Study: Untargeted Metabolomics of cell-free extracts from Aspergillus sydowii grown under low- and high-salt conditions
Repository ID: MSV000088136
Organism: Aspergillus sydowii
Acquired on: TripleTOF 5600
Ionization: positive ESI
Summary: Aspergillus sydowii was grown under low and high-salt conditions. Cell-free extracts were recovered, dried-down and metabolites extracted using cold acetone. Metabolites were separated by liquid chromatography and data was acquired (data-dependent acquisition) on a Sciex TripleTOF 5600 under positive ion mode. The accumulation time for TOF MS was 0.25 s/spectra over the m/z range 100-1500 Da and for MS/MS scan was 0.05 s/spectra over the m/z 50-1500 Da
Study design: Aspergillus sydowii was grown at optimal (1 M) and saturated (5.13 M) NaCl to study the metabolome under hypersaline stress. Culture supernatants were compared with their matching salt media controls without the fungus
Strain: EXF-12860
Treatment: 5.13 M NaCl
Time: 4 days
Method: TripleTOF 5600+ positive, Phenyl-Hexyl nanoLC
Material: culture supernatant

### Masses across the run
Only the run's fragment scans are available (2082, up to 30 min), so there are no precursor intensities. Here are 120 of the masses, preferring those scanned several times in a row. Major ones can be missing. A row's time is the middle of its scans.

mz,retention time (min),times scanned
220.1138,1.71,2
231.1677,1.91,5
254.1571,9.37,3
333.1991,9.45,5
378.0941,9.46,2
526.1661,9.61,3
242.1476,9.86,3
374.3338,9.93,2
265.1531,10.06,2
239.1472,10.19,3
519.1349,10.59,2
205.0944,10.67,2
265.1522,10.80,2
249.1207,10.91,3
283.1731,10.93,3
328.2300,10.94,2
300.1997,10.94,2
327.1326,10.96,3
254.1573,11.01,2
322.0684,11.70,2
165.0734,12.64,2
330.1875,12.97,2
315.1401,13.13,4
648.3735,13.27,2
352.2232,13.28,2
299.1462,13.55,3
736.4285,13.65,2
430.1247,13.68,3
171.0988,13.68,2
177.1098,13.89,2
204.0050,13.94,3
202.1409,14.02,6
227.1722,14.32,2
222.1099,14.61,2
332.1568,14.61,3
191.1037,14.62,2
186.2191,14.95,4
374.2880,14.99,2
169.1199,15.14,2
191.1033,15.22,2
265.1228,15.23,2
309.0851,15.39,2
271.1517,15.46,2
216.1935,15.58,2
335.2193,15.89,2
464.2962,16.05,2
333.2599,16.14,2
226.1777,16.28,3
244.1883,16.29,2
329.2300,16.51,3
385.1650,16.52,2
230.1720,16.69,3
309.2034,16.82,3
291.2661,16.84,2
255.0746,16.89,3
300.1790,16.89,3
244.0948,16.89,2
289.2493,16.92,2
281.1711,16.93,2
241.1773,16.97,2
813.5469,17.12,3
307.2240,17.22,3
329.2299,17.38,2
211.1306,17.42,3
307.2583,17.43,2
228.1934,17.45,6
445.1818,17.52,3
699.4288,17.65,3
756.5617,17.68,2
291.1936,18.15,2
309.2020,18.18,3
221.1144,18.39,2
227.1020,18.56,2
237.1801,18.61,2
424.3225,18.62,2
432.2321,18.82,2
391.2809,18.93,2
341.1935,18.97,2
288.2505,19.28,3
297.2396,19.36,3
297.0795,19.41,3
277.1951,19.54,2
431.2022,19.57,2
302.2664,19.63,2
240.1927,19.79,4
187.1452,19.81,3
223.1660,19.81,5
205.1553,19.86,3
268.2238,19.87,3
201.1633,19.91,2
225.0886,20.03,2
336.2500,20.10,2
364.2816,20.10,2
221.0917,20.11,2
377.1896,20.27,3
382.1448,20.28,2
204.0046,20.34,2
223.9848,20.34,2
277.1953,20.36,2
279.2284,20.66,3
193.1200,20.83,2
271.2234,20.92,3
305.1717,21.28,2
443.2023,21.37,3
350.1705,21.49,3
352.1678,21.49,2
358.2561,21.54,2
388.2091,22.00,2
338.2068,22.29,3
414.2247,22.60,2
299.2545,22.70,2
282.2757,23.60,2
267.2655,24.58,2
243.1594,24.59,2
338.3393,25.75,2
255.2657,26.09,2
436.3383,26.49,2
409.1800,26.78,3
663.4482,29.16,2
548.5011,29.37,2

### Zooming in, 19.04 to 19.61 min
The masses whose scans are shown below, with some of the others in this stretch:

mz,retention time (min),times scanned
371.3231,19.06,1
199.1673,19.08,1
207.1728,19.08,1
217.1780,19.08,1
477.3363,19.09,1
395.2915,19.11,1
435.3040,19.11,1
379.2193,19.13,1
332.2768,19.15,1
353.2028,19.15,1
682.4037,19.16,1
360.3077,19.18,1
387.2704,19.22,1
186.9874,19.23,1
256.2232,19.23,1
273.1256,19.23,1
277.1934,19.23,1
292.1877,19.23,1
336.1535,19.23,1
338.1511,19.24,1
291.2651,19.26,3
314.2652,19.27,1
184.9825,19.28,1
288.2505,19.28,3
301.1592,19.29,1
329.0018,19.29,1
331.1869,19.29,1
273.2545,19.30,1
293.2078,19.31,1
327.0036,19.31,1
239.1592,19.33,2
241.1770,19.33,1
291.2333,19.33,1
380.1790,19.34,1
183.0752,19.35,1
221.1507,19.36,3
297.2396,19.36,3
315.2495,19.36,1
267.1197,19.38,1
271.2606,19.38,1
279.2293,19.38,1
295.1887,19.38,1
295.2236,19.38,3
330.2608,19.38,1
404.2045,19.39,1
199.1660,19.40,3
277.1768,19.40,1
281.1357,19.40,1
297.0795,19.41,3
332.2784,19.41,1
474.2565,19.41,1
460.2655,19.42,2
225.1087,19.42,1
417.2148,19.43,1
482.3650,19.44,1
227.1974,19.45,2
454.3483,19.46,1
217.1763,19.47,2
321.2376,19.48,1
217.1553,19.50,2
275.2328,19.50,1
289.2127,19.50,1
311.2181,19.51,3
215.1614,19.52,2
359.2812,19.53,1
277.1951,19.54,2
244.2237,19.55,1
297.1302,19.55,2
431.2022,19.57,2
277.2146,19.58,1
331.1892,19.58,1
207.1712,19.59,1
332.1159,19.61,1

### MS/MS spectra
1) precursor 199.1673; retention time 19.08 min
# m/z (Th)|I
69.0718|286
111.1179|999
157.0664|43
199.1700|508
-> Best ion formula, uncertain: C12H23O2+. This scan alone may not settle the call.

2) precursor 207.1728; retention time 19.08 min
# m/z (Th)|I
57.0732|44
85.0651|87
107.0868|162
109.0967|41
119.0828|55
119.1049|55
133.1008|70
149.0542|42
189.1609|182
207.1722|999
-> By mass alone: 133.1008 C10H13+, 85.0651 C5H9O+.

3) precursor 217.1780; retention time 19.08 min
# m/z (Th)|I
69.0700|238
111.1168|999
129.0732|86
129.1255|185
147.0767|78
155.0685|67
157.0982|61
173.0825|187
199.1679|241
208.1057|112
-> C12H25O3+; most likely C12H24O3 as [M+H]+. No structure assigned.
Peak formulas, by exact mass:
  m/z 69.0700 C5H9+
  m/z 111.1168 C8H15+
  m/z 199.1679 C12H23O2+ loss of H2O
Possible structures for C12H24O3 [M+H]+ (probability):
  CC(C)C(=O)OCC(C)(C)C(O)C(C)C (20%)
  3-hydroxy-2,4,4-trimethylpentyl 2-methylpropanoate, CC(C)C(=O)OCC(C)C(O)C(C)(C)C (3%)
  Propanoic acid, 2-methyl-, 2-ethyl-3-hydroxyhexyl ester, CCCC(O)C(CC)COC(=O)C(C)C (3%)
  other (74%)

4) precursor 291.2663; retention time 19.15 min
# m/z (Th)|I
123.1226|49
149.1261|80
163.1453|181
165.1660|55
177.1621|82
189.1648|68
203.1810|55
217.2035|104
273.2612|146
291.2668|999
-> The ion is C20H35O+.

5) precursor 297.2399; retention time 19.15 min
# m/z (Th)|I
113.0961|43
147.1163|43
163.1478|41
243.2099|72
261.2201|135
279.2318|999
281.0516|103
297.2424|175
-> The ion is C18H33O3+.
Peak formulas, by exact mass:
  m/z 113.0961 C7H13O+
  m/z 147.1163 C11H15+
  m/z 163.1478 C12H19+
  m/z 243.2099 C18H27+ loss of 3 H2O
  m/z 261.2201 C18H29O+ loss of 2 H2O
  m/z 279.2318 C18H31O2+ loss of H2O
  m/z 297.2424 C18H33O3+ precursor

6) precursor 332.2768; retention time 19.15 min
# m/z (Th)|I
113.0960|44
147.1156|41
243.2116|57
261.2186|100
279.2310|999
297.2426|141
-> C18H38NO4+; most likely C18H34O4 as [M+NH4]+. No structure assigned.
Peak formulas, by exact mass:
  m/z 113.0960 C7H13O+
  m/z 147.1156 C11H15+
  m/z 243.2116 C18H27+
  m/z 279.2310 C18H31O2+ loss of 2 H2O + NH3
  m/z 297.2426 C18H33O3+ loss of H2O + NH3

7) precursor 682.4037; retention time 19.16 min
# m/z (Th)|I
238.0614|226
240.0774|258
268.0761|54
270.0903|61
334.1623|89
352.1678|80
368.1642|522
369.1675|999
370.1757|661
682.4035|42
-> Ranked ion formulas (unconfirmed): C36H61NO9P+, score 0.22; C43H56NO6+, score 0.09.

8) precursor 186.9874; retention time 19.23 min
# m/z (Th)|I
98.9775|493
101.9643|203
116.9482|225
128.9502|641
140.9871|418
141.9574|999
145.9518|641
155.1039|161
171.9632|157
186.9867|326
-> Likely inorganic or metal-containing ion.

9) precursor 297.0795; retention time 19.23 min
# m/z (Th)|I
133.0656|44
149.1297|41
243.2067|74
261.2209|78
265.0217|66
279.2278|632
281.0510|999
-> Likely siloxane background ion. This scan alone may not settle the call.

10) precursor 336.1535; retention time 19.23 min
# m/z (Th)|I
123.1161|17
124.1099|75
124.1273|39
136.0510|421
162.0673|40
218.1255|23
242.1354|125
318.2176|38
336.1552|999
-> Best ion formula, uncertain: C15H27ClNO5+.
Peak formulas, by exact mass:
  m/z 123.1161 C9H15+
  m/z 136.0510 C5H11ClNO+
  m/z 162.0673 C7H13ClNO+
  m/z 336.1552 C15H27ClNO5+ precursor
Possible structures for C15H26ClNO5 [M+H]+ (probability):
  CC1(C)CC(OC(=O)CCC(=O)O)CC(C)(C)N1OCCCl (in silico) (15%)
  other (85%)

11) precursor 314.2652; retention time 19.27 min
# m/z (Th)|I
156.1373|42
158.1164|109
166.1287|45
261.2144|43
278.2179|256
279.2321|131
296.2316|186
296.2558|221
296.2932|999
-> Best ion formula, uncertain: C18H36NO3+.

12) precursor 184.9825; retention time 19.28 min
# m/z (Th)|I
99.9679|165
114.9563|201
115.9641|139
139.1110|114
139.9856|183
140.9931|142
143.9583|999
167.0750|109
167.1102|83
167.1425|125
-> Likely inorganic or metal-containing ion.

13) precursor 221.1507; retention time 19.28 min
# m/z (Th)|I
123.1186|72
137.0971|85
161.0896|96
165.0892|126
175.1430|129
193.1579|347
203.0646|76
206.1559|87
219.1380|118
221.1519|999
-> The ion is C14H21O2+. This scan alone may not settle the call.

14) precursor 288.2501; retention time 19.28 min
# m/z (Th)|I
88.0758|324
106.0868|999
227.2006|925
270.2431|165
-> Lauryl diethanolamide, CCCCCCCCCCCC(=O)N(CCO)CCO or a close isomer (C16H33NO3, [M+H]+). Class: Fatty Acyls.
Peak formulas, by exact mass:
  m/z 88.0758 C4H10NO+
  m/z 106.0868 C4H12NO2+
  m/z 227.2006 C14H27O2+ loss of C2H7NO
  m/z 270.2431 C16H32NO2+ loss of H2O
Possible structures for C16H33NO3 [M+H]+ (probability):
  Lauryl diethanolamide, CCCCCCCCCCCC(=O)N(CCO)CCO (16%)
  other (84%)

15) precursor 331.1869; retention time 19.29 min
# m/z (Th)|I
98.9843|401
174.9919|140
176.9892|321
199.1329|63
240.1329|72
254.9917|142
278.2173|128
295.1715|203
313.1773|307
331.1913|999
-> Best ion formula, uncertain: C20H27O4+.

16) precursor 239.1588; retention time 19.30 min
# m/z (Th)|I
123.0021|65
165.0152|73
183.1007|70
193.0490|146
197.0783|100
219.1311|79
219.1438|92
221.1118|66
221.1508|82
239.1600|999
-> Best ion formula, uncertain: C12H24NaO3+. This ion alone may not settle the call.

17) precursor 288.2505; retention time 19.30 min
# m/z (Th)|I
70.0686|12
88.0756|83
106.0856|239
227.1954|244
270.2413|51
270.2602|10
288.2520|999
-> Level 2: Lauryl diethanolamide | C16H33NO3 | [M+H]+ | CCCCCCCCCCCC(=O)N(CCO)CCO The spectrum does not place double bonds or branches.
Peak formulas, by exact mass:
  m/z 88.0756 C4H10NO+
  m/z 106.0856 C4H12NO2+
  m/z 270.2413 C16H32NO2+ loss of H2O
  m/z 288.2520 C16H34NO3+ precursor

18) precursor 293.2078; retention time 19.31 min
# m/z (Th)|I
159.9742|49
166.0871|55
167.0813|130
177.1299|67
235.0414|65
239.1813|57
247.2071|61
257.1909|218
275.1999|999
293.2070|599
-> Losses from the precursor: H2O to 275.1999. Ranked ion formulas (unconfirmed): C18H29O3+, score 0.90. The first would be C18H28O3 as [M+H]+. Assuming C18H29O3+: peaks explained: 275.1999 C18H27O2+, 257.1909 C18H25O+.

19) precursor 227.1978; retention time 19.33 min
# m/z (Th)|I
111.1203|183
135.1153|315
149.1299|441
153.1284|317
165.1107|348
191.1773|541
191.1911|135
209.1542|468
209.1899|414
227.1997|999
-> Best ion formula, uncertain: C14H27O2+.

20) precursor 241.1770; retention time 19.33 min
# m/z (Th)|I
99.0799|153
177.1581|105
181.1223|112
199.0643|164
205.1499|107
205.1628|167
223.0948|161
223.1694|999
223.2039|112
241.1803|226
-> Best ion formula, uncertain: C14H25O3+.
Peak formulas, by exact mass:
  m/z 99.0799 C6H11O+
  m/z 181.1223 C11H17O2+ loss of C3H8O
  m/z 223.1694 C14H23O2+ loss of H2O
  m/z 241.1803 C14H25O3+ precursor

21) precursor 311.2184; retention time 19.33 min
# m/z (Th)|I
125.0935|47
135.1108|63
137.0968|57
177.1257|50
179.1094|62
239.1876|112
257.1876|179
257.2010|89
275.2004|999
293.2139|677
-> C18H31O4+; most likely C18H30O4 as [M+H]+. No structure assigned.
Peak formulas, by exact mass:
  m/z 137.0968 C9H13O+
  m/z 275.2004 C18H27O2+ loss of 2 H2O

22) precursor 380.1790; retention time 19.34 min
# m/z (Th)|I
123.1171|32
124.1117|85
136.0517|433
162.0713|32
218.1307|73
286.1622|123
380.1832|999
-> By mass alone: 124.1117 C8H14N+, 123.1171 C9H15+.

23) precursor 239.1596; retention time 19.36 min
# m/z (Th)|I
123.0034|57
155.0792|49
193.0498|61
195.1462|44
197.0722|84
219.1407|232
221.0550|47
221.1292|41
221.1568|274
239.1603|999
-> Best ion formula, uncertain: C12H24NaO3+. This ion alone may not settle the call.

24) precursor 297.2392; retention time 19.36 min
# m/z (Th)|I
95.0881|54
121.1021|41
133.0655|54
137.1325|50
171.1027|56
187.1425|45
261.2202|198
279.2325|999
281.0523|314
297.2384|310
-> Best ion formula, uncertain: C18H33O3+. This ion alone may not settle the call.
Peak formulas, by exact mass:
  m/z 133.0655 C9H9O+
  m/z 137.1325 C10H17+
  m/z 261.2202 C18H29O+ loss of 2 H2O
  m/z 279.2325 C18H31O2+ loss of H2O
  m/z 297.2384 C18H33O3+ precursor

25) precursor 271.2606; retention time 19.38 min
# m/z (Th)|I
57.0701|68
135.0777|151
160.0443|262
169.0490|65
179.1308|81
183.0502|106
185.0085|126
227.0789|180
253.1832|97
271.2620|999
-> Best ion formula, uncertain: C17H35O2+. This scan alone may not settle the call.

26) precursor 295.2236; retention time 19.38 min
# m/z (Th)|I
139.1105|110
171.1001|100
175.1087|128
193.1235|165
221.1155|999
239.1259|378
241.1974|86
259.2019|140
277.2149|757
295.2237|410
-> The ion is C18H31O3+. This scan alone may not settle the call.

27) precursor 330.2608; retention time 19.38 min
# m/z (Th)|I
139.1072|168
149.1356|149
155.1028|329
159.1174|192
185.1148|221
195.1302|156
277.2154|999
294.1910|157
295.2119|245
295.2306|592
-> The ion is C18H36NO4+. Some main peaks are unassigned, so the spectrum may be mixed.

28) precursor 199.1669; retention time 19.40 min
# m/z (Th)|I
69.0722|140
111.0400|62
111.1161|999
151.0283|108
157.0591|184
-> By mass alone: 111.1161 C8H15+. Ranked ion formulas (unconfirmed): C12H23O2+, score 0.18.

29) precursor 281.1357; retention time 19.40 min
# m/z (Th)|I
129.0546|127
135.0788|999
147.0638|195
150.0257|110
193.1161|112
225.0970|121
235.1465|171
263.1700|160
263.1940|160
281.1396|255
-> Best ion formula, uncertain: C15H21O5+. This spectrum alone may not be enough to confirm it.

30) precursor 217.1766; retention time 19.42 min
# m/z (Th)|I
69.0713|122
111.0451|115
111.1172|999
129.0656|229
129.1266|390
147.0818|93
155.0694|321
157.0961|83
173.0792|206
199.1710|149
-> Best ion formula, uncertain: C12H25O3+. This ion alone may not settle the call.
Peak formulas, by exact mass:
  m/z 111.1172 C8H15+
  m/z 129.1266 C8H17O+ loss of C4H8O2

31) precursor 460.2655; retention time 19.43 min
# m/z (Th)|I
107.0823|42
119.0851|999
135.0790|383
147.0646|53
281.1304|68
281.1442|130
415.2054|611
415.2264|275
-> Best ion formula, uncertain: C26H38NO6+. This scan alone may not settle the call.

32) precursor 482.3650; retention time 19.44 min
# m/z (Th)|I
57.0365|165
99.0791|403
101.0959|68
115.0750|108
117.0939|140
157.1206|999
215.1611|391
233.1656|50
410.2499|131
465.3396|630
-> The ion is C24H52NO8+. This scan alone may not settle the call. Some main peaks are unassigned, so the spectrum may be mixed.

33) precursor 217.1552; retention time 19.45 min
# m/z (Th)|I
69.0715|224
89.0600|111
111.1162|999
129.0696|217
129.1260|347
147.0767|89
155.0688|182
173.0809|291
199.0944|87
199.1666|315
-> By mass alone: 111.1162 C8H15+, 89.0600 C4H9O2+.

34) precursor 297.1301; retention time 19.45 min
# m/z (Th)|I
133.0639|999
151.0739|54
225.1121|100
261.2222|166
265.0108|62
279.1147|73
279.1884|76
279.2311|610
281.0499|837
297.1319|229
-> Likely siloxane background ion.

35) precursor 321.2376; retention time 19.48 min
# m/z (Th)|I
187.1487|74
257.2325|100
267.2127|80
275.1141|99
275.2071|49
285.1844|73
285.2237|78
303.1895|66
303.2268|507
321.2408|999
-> The ion is C20H33O3+. This scan alone may not settle the call.

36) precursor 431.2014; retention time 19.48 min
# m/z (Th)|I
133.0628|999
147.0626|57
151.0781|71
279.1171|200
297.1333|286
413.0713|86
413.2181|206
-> Best ion formula, uncertain: C24H31O7+. This ion alone may not settle the call. Some main peaks are unassigned, so the spectrum may be mixed.

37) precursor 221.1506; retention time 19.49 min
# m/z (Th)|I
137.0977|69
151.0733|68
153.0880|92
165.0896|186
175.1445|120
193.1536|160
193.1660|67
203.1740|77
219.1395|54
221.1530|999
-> Best ion formula, uncertain: C14H21O2+. This scan alone may not settle the call.

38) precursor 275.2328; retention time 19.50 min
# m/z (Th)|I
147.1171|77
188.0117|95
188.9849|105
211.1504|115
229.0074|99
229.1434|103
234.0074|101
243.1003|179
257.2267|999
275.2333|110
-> Best ion formula, uncertain: C19H31O+. This scan alone may not settle the call.
Peak formulas, by exact mass:
  m/z 147.1171 C11H15+
  m/z 257.2267 C19H29+ loss of H2O
  m/z 275.2333 C19H31O+ precursor

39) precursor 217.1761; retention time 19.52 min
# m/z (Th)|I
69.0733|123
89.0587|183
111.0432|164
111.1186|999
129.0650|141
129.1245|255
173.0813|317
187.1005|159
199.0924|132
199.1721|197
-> Unassigned.

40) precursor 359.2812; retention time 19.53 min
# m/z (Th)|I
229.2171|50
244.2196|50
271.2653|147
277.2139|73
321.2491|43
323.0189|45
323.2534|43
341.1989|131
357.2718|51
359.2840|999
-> No confident match or formula.

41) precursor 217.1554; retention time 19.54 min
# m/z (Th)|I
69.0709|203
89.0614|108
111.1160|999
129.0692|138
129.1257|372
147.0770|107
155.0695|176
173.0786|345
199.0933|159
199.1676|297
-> Best ion formula, uncertain: C15H21O+. This scan alone may not settle the call.

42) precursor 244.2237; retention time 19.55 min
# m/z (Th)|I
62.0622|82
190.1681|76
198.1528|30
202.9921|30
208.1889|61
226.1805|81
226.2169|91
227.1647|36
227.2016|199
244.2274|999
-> [M+H]+ of C14H29NO2; a weak lead is N-lauroylethanolamine, CCCCCCCCCCCC(=O)NCCO or something close to it.

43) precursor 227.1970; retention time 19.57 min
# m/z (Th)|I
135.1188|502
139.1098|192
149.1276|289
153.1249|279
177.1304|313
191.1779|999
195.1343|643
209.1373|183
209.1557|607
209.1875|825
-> Losses from the precursor: H2O to 209.1875, 2 H2O to 191.1779.

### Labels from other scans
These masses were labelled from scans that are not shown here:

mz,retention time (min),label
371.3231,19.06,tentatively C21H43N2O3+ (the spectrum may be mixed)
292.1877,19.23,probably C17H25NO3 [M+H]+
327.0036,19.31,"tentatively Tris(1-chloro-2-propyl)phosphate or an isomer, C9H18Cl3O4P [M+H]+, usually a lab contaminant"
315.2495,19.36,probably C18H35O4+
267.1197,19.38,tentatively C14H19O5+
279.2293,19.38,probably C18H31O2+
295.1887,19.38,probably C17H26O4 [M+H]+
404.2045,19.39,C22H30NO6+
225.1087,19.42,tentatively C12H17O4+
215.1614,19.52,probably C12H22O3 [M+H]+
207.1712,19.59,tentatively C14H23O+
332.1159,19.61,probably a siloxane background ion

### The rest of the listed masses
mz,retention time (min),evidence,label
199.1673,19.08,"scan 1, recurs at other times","tentatively C12H23O2+ (perhaps background, or a peak's tail)"
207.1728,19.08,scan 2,no label
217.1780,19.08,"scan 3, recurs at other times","probably C12H24O3 [M+H]+ (perhaps background, or a peak's tail)"
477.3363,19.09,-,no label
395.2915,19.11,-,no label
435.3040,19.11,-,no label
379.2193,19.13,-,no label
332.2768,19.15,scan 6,probably C18H34O4 [M+NH4]+
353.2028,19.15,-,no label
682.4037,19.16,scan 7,no label
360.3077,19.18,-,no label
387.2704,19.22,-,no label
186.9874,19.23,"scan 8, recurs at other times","probably an inorganic or metal-containing ion (perhaps background, or a peak's tail)"
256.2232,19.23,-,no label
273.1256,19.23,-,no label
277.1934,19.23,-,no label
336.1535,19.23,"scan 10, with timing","tentatively C15H27ClNO5+, though it may just be [M+2Na-H]+ of the molecule that gives 292.1877 (C17H25NO3)"
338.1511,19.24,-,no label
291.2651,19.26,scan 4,probably C20H35O+
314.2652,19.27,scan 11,tentatively C18H36NO3+
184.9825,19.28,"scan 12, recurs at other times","probably an inorganic or metal-containing ion (perhaps background, or a peak's tail)"
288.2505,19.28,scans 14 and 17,"Lauryl diethanolamide or an isomer, C16H33NO3 [M+H]+, usually a lab contaminant"
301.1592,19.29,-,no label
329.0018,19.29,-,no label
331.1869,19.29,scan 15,tentatively C20H27O4+
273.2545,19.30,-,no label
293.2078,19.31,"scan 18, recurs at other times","no label (perhaps background, or a peak's tail)"
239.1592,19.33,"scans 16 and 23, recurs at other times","tentatively C12H24NaO3+ (perhaps background, or a peak's tail)"
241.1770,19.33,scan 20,tentatively C14H25O3+
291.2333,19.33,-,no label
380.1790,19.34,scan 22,no label
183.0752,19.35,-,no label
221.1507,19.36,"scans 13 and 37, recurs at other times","probably C14H21O2+ (perhaps background, or a peak's tail)"
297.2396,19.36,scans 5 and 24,C18H33O3+
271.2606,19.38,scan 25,tentatively C17H35O2+
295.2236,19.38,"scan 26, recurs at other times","probably C18H31O3+ (perhaps background, or a peak's tail)"
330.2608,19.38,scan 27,probably C18H36NO4+ (the spectrum may be mixed)
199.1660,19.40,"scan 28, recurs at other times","no label (perhaps background, or a peak's tail)"
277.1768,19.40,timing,probably [M+H-H2O]+ of the molecule that gives 295.1887 (C17H26O4)
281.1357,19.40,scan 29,tentatively C15H21O5+
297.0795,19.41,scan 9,probably a siloxane background ion
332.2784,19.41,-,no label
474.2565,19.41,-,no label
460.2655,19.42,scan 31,tentatively C26H38NO6+
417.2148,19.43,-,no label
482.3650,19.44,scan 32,probably C24H52NO8+ (the spectrum may be mixed)
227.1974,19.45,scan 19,tentatively C14H27O2+
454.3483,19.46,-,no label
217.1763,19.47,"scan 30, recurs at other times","tentatively C12H25O3+ (perhaps background, or a peak's tail)"
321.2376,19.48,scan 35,probably C20H33O3+
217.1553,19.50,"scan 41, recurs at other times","tentatively C15H21O+ (perhaps background, or a peak's tail)"
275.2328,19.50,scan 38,tentatively C19H31O+
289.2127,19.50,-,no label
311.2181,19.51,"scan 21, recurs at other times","probably C18H30O4 [M+H]+ (perhaps background, or a peak's tail)"
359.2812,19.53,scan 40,no label
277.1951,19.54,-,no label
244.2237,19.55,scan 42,"tentatively N-lauroylethanolamine or an isomer, C14H29NO2 [M+H]+"
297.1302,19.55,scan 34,probably a siloxane background ion
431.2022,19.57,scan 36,tentatively C24H31O7+ (the spectrum may be mixed)
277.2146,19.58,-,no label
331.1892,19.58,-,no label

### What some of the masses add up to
- At 19.38 min, 2 masses probably come from one molecule, C17H26O4: 295.1887 [M+H]+ and 277.1768 [M+H-H2O]+.